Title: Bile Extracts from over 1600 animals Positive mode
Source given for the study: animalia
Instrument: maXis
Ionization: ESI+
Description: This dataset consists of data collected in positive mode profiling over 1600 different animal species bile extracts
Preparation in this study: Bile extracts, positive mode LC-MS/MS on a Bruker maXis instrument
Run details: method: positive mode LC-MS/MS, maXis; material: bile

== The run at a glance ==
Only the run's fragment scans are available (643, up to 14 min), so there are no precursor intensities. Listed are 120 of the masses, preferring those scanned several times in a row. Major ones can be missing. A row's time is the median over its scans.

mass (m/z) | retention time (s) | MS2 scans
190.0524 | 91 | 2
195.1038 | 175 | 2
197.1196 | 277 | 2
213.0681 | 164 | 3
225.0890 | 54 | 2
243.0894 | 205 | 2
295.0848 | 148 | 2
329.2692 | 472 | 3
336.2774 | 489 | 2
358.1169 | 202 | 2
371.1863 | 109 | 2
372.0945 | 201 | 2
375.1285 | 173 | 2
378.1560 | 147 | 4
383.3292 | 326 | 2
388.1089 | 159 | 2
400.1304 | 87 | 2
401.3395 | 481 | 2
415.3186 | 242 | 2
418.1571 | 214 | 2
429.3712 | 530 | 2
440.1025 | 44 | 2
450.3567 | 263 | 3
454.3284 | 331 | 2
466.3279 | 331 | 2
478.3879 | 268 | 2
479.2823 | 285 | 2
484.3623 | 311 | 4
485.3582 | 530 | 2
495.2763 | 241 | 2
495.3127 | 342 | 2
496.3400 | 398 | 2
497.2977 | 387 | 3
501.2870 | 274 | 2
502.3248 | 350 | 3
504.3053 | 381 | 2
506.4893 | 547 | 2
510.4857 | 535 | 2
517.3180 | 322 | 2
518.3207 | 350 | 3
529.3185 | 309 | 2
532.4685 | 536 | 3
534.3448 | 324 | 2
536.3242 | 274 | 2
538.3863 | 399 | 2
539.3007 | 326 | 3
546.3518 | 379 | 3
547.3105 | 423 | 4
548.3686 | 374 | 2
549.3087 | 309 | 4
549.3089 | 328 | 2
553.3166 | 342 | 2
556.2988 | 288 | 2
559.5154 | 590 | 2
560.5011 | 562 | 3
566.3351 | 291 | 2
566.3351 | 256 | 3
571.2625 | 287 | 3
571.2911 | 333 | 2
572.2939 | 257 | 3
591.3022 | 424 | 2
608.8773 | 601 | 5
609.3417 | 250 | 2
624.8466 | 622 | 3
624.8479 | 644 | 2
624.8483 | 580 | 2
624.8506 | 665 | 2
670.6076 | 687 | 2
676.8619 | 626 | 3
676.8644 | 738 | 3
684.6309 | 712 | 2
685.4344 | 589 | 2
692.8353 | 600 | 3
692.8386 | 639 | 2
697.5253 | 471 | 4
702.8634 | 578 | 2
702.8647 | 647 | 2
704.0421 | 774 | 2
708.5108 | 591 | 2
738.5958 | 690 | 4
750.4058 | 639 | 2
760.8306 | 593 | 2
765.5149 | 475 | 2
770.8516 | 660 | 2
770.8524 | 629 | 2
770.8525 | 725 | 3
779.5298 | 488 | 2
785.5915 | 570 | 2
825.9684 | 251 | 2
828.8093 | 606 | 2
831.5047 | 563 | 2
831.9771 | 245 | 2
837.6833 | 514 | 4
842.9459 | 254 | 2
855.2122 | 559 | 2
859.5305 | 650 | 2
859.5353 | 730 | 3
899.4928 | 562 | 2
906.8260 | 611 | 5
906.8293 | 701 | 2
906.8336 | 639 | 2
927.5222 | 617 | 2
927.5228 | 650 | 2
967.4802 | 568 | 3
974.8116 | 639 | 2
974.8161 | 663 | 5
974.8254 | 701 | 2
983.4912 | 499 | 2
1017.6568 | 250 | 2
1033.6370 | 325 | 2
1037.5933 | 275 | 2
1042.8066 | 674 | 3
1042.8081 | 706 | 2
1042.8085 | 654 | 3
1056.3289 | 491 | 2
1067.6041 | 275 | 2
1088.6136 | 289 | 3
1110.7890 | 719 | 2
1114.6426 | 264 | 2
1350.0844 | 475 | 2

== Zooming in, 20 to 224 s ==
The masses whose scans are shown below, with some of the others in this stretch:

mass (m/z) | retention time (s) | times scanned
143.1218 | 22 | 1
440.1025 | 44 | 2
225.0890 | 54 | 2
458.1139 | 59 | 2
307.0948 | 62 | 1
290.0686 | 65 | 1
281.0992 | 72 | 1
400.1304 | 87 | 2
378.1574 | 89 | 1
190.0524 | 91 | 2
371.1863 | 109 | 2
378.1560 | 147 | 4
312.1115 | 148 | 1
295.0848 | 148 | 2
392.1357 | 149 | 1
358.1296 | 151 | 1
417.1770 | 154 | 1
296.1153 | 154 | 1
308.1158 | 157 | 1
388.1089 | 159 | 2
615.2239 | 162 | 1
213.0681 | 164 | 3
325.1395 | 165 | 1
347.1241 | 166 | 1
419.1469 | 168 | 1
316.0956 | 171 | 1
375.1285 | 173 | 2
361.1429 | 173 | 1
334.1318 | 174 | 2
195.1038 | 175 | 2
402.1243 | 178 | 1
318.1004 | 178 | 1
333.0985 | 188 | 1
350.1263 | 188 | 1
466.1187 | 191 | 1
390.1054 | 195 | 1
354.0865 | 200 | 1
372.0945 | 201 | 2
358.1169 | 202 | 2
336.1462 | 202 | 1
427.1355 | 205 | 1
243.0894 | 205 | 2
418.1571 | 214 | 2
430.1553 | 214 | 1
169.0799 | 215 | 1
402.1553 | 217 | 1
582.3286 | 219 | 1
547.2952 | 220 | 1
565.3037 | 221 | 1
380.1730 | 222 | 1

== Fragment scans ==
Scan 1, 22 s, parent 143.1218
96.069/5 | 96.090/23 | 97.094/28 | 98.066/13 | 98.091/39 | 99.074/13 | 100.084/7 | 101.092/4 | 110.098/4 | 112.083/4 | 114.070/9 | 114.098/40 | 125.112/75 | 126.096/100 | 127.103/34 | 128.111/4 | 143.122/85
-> Precursor loses NH3 to 126.096, H2O to 125.112.

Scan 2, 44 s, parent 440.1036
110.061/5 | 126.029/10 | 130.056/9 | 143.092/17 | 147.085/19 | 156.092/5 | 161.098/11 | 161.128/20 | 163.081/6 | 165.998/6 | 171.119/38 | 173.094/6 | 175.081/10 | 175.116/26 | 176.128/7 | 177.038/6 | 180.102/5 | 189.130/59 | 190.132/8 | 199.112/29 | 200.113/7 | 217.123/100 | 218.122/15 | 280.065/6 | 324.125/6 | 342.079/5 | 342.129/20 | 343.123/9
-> Precursor loses H3PO4 to 342.129. Low-mass fragments fit 110.061 C6H8NO+.

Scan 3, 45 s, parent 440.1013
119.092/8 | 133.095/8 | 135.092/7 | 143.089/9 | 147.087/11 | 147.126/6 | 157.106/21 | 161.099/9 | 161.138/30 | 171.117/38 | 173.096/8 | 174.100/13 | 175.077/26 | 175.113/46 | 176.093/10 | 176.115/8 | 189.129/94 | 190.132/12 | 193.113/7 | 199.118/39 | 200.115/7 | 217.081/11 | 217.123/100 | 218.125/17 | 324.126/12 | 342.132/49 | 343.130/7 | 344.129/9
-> Low-mass fragments fit 171.117 C13H15+, 147.126 C5H15N4O+. Candidate ion formulas, none certain: C20H18N5O5S+ 0.10.

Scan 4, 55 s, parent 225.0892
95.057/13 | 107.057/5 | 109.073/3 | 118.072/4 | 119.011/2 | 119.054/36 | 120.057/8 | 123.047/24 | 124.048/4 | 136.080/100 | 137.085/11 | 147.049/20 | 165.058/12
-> Candidate ion formulas, none certain: C7H17N2O4S+ 0.16.

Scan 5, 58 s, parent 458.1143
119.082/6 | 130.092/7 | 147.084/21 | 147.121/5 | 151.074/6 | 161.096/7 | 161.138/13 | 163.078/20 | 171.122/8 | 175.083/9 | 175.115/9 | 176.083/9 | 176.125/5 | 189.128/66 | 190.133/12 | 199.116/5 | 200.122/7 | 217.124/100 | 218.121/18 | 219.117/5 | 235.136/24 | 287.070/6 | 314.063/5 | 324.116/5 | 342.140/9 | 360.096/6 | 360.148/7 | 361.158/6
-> Ion formula probably C19H21N3NaO9+. This ion alone may not settle the call. (p = 0.80).
Peak formulas, by exact mass: 287.070 C17H12NaO3+; 217.124 C14H17O2+; 189.128 C13H17O+; 175.083 C8H12N2NaO+; 161.096 C11H13O+; 119.082 C4H11N2O2+

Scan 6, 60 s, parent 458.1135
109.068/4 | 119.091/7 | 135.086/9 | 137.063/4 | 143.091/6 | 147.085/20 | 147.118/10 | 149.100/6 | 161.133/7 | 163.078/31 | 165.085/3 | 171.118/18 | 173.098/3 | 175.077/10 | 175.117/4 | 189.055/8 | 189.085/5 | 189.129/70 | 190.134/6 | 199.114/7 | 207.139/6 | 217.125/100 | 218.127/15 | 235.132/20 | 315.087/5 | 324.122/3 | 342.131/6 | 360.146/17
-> Ion formula probably C19H21N3NaO9+. This ion alone may not settle the call.

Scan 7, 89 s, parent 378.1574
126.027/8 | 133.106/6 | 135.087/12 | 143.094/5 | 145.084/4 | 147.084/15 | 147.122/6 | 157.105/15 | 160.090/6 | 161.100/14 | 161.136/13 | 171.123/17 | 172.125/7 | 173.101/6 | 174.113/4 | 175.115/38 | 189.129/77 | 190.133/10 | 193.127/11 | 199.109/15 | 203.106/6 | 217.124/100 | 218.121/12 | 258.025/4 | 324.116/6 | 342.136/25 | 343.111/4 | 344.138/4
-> Ion C16H28NO7S+, likely [M+H]+ of C16H27NO7S; structure open. (p = 0.75).
Peak formulas, by exact mass: 342.136 C16H24NO5S+ (loss of 2 H2O); 218.121 C10H20NO2S+; 217.124 C14H17O2+; 203.106 C13H15O2+; 193.127 C9H21O2S+; 189.129 C13H17O+; 175.115 C9H19OS+; 174.113 C8H16NO3+; 173.101 C9H17OS+; 161.136 C9H21S+; 161.100 C8H17OS+; 157.105 C9H17S+; 147.122 C8H19S+; 147.084 C7H15OS+; 133.106 C7H17S+

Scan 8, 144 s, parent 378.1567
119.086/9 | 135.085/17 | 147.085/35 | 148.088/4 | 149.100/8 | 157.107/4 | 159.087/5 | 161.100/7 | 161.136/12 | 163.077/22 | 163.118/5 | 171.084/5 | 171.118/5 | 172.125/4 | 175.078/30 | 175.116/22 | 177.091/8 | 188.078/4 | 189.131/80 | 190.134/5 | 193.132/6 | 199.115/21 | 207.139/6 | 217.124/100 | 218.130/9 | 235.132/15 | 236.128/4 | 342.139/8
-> Precursor loses C8H13NO5 to 175.078. Low-mass fragments fit 171.118 C13H15+, 119.086 C9H11+. Candidate ion formulas, none certain: C16H28NO7S+ 0.33.

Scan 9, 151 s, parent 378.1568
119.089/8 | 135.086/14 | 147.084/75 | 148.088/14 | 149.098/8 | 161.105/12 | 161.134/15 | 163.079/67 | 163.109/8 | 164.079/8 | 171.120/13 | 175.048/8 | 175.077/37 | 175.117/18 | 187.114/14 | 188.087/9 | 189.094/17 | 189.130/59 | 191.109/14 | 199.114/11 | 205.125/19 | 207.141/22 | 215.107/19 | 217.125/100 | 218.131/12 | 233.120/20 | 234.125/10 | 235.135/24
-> Precursor loses C8H13NO5 to 175.077. Candidate ion formulas, none certain: C16H28NO7S+ 0.27.

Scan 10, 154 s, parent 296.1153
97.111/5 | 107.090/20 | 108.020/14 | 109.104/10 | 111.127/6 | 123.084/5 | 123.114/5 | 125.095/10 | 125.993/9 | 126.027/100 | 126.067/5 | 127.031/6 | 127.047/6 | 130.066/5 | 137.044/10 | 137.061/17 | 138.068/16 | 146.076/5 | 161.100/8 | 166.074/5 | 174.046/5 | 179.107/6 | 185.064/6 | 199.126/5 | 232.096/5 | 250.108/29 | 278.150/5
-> Ion formula probably C11H22NO6S+. Some main peaks are unassigned, so the spectrum may be mixed.

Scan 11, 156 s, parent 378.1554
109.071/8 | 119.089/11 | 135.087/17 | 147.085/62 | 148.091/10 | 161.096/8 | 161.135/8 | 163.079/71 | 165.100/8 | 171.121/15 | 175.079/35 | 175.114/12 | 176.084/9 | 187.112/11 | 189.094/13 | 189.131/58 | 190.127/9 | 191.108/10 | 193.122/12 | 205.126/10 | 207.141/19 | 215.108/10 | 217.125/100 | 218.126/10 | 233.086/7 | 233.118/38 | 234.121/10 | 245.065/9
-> Precursor loses C8H13NO5 to 175.079.

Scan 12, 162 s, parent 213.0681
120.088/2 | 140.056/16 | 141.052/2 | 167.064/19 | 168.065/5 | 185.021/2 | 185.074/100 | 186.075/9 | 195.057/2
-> Precursor loses CO to 185.074, CH2O2 to 167.064. Candidate ion formulas, none certain: C11H14ClO2+ 0.44; C9H13N2O2S+ 0.12.

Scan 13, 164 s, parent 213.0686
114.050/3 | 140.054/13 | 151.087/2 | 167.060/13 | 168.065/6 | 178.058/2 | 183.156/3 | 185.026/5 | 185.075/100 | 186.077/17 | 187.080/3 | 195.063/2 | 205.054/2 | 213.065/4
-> Precursor loses CO to 185.075. Candidate ion formulas, none certain: C9H13N2O2S+ 0.39.

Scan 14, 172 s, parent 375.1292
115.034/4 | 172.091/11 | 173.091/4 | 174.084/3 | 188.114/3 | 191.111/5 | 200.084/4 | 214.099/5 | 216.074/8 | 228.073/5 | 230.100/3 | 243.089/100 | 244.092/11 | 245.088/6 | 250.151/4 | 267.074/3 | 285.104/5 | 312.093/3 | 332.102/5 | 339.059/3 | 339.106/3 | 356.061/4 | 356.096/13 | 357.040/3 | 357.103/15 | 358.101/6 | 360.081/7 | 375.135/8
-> Ion C17H19N4O6+, likely [M+H]+ of C17H18N4O6; structure open. (p = 0.77).
Peak formulas, by exact mass: 375.135 C17H19N4O6+ (precursor); 245.088 C8H13N4O5+; 243.089 C12H11N4O2+
Possible structures for C17H18N4O6 [M+H]+ (probability): 1-(a-ribofuranosyl)-lumichrome, Cc1cc2nc3c(=O)[nH]c(=O)n(C4OC(CO)C(O)C4O)c3nc2cc1C (0.15); Vitamin B2 aldehyde, Cc1cc2nc3c(=O)[nH]c(=O)nc-3n(CC(O)C(O)C(O)C=O)c2cc1C (0.08); Cc1cc2nc3c(=O)n(C4OC(CO)C(O)C4O)c(=O)nc-3[nH]c2cc1C (in silico) (0.03); other (0.74)

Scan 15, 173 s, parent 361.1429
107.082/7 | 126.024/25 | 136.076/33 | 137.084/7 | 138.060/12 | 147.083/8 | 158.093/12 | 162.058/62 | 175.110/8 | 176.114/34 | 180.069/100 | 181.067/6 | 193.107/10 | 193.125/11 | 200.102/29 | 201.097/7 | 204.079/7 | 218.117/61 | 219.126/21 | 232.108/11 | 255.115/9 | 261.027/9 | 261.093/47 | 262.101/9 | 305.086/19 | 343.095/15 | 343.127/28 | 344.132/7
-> Unassigned.

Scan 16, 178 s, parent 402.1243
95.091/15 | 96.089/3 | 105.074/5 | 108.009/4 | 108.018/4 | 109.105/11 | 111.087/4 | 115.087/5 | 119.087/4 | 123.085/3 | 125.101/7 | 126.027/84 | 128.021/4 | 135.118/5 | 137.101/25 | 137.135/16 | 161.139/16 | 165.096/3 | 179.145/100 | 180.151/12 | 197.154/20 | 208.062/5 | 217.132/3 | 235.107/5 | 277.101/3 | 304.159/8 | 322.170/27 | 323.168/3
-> Precursor loses SO3 to 322.170. Low-mass fragments fit 161.139 C6H17N4O+.

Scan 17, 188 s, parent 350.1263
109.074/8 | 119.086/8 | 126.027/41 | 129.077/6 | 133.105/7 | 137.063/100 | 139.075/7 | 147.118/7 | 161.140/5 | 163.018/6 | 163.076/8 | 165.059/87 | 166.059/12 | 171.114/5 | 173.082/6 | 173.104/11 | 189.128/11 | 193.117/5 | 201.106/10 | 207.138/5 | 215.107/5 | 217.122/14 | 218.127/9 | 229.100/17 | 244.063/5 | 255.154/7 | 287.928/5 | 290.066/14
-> Low-mass fragments fit 147.118 C11H15+, 119.086 C9H11+.

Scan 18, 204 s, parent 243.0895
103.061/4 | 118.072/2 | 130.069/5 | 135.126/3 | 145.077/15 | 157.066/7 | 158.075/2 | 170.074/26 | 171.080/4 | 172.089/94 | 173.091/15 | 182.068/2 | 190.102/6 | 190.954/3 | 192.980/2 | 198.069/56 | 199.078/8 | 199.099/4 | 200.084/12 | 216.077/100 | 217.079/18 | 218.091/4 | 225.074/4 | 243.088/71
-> Likely lumichrome, Cc1cc2nc3[nH]c(=O)[nH]c(=O)c3nc2cc1C (C12H10N4O2, [M+H]+). Some main peaks are unassigned, so the spectrum may be mixed.

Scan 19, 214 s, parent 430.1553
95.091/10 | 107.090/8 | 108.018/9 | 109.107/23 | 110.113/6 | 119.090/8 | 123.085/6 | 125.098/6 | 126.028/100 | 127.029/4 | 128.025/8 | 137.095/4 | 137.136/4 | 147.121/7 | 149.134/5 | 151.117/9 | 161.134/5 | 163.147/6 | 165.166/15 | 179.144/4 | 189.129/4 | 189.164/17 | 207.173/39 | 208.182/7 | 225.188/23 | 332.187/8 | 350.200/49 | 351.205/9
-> Precursor loses SO3 to 350.200. Low-mass fragments fit 108.018 C4H2N3O+.

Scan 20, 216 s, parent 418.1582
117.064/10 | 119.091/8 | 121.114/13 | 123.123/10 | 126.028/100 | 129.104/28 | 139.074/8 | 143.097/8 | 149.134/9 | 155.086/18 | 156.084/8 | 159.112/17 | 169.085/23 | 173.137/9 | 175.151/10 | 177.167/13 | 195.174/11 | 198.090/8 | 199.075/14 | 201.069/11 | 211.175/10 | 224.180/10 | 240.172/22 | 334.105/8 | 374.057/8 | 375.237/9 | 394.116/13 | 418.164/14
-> Low-mass fragments fit 155.086 C12H11+, 149.134 C11H17+.

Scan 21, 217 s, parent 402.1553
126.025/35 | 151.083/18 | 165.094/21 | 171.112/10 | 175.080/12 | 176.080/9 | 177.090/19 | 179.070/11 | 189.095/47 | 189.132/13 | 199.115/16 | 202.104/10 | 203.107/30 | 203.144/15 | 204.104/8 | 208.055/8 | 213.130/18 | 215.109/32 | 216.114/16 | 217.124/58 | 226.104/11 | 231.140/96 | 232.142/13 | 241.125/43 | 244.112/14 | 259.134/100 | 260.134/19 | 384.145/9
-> Ion C18H28NO7S+, likely [M+H]+ of C18H27NO7S; structure open. (p = 0.92).
Peak formulas, by exact mass: 260.134 C12H22NO3S+; 259.134 C16H19O3+; 241.125 C13H21O2S+; 231.140 C15H19O2+; 217.124 C14H17O2+; 215.109 C11H19O2S+; 213.130 C12H21OS+; 204.104 C9H18NO2S+; 203.144 C14H19O+; 203.107 C13H15O2+; 199.115 C11H19OS+; 189.132 C10H21OS+; 189.095 C9H17O2S+; 179.070 C10H11O3+; 175.080 C8H15O2S+; 165.094 C7H17O2S+

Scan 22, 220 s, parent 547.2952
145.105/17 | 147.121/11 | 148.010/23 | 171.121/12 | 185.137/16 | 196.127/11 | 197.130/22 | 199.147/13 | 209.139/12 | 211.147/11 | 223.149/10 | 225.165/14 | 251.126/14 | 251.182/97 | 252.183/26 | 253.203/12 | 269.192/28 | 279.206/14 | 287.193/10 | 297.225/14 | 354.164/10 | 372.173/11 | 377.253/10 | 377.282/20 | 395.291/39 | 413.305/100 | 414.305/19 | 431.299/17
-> Ion formula probably C27H47O9S+.

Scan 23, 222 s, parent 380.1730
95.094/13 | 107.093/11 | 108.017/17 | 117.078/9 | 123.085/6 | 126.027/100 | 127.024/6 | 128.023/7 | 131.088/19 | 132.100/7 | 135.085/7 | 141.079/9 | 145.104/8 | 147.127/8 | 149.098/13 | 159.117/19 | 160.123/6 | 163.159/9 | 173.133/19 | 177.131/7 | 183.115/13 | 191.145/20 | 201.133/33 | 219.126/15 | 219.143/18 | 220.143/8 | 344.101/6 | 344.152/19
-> Ion formula probably C16H30NO7S+.

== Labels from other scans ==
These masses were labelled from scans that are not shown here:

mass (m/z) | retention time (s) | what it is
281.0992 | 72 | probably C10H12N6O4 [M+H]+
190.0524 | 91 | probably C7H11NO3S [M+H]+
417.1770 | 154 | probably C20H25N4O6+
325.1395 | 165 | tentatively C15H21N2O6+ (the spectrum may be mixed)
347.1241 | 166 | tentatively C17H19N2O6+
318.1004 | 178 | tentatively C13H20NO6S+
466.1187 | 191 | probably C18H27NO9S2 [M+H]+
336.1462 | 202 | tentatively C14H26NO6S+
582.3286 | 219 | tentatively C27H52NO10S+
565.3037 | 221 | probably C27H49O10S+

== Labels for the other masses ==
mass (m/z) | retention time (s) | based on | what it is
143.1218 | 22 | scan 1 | unlabelled
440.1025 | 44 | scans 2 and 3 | unlabelled
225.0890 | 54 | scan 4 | unlabelled
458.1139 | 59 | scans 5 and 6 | tentatively C19H21N3NaO9+
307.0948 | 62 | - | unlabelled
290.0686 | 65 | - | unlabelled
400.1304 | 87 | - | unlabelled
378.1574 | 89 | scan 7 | probably C16H27NO7S [M+H]+
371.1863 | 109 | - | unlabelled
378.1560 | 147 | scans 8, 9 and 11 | unlabelled
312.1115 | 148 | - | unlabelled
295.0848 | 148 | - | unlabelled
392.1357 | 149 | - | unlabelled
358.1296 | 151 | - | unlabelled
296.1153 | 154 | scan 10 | tentatively C11H22NO6S+ (the spectrum may be mixed)
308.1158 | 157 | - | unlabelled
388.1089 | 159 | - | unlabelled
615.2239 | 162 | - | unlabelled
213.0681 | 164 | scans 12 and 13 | unlabelled
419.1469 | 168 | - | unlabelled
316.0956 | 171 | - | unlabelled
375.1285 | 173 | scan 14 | probably C17H18N4O6 [M+H]+
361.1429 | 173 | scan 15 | unlabelled
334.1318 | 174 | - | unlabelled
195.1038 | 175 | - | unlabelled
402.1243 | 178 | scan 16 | unlabelled
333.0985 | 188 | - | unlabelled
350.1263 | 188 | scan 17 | unlabelled
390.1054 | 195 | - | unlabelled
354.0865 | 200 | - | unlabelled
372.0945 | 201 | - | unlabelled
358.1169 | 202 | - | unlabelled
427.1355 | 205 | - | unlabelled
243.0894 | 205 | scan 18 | likely lumichrome, C12H10N4O2 [M+H]+ (the spectrum may be mixed)
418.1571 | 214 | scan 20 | unlabelled
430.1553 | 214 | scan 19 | unlabelled
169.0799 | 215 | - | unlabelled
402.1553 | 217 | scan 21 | probably C18H27NO7S [M+H]+
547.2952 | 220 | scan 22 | tentatively C27H47O9S+
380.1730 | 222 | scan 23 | tentatively C16H30NO7S+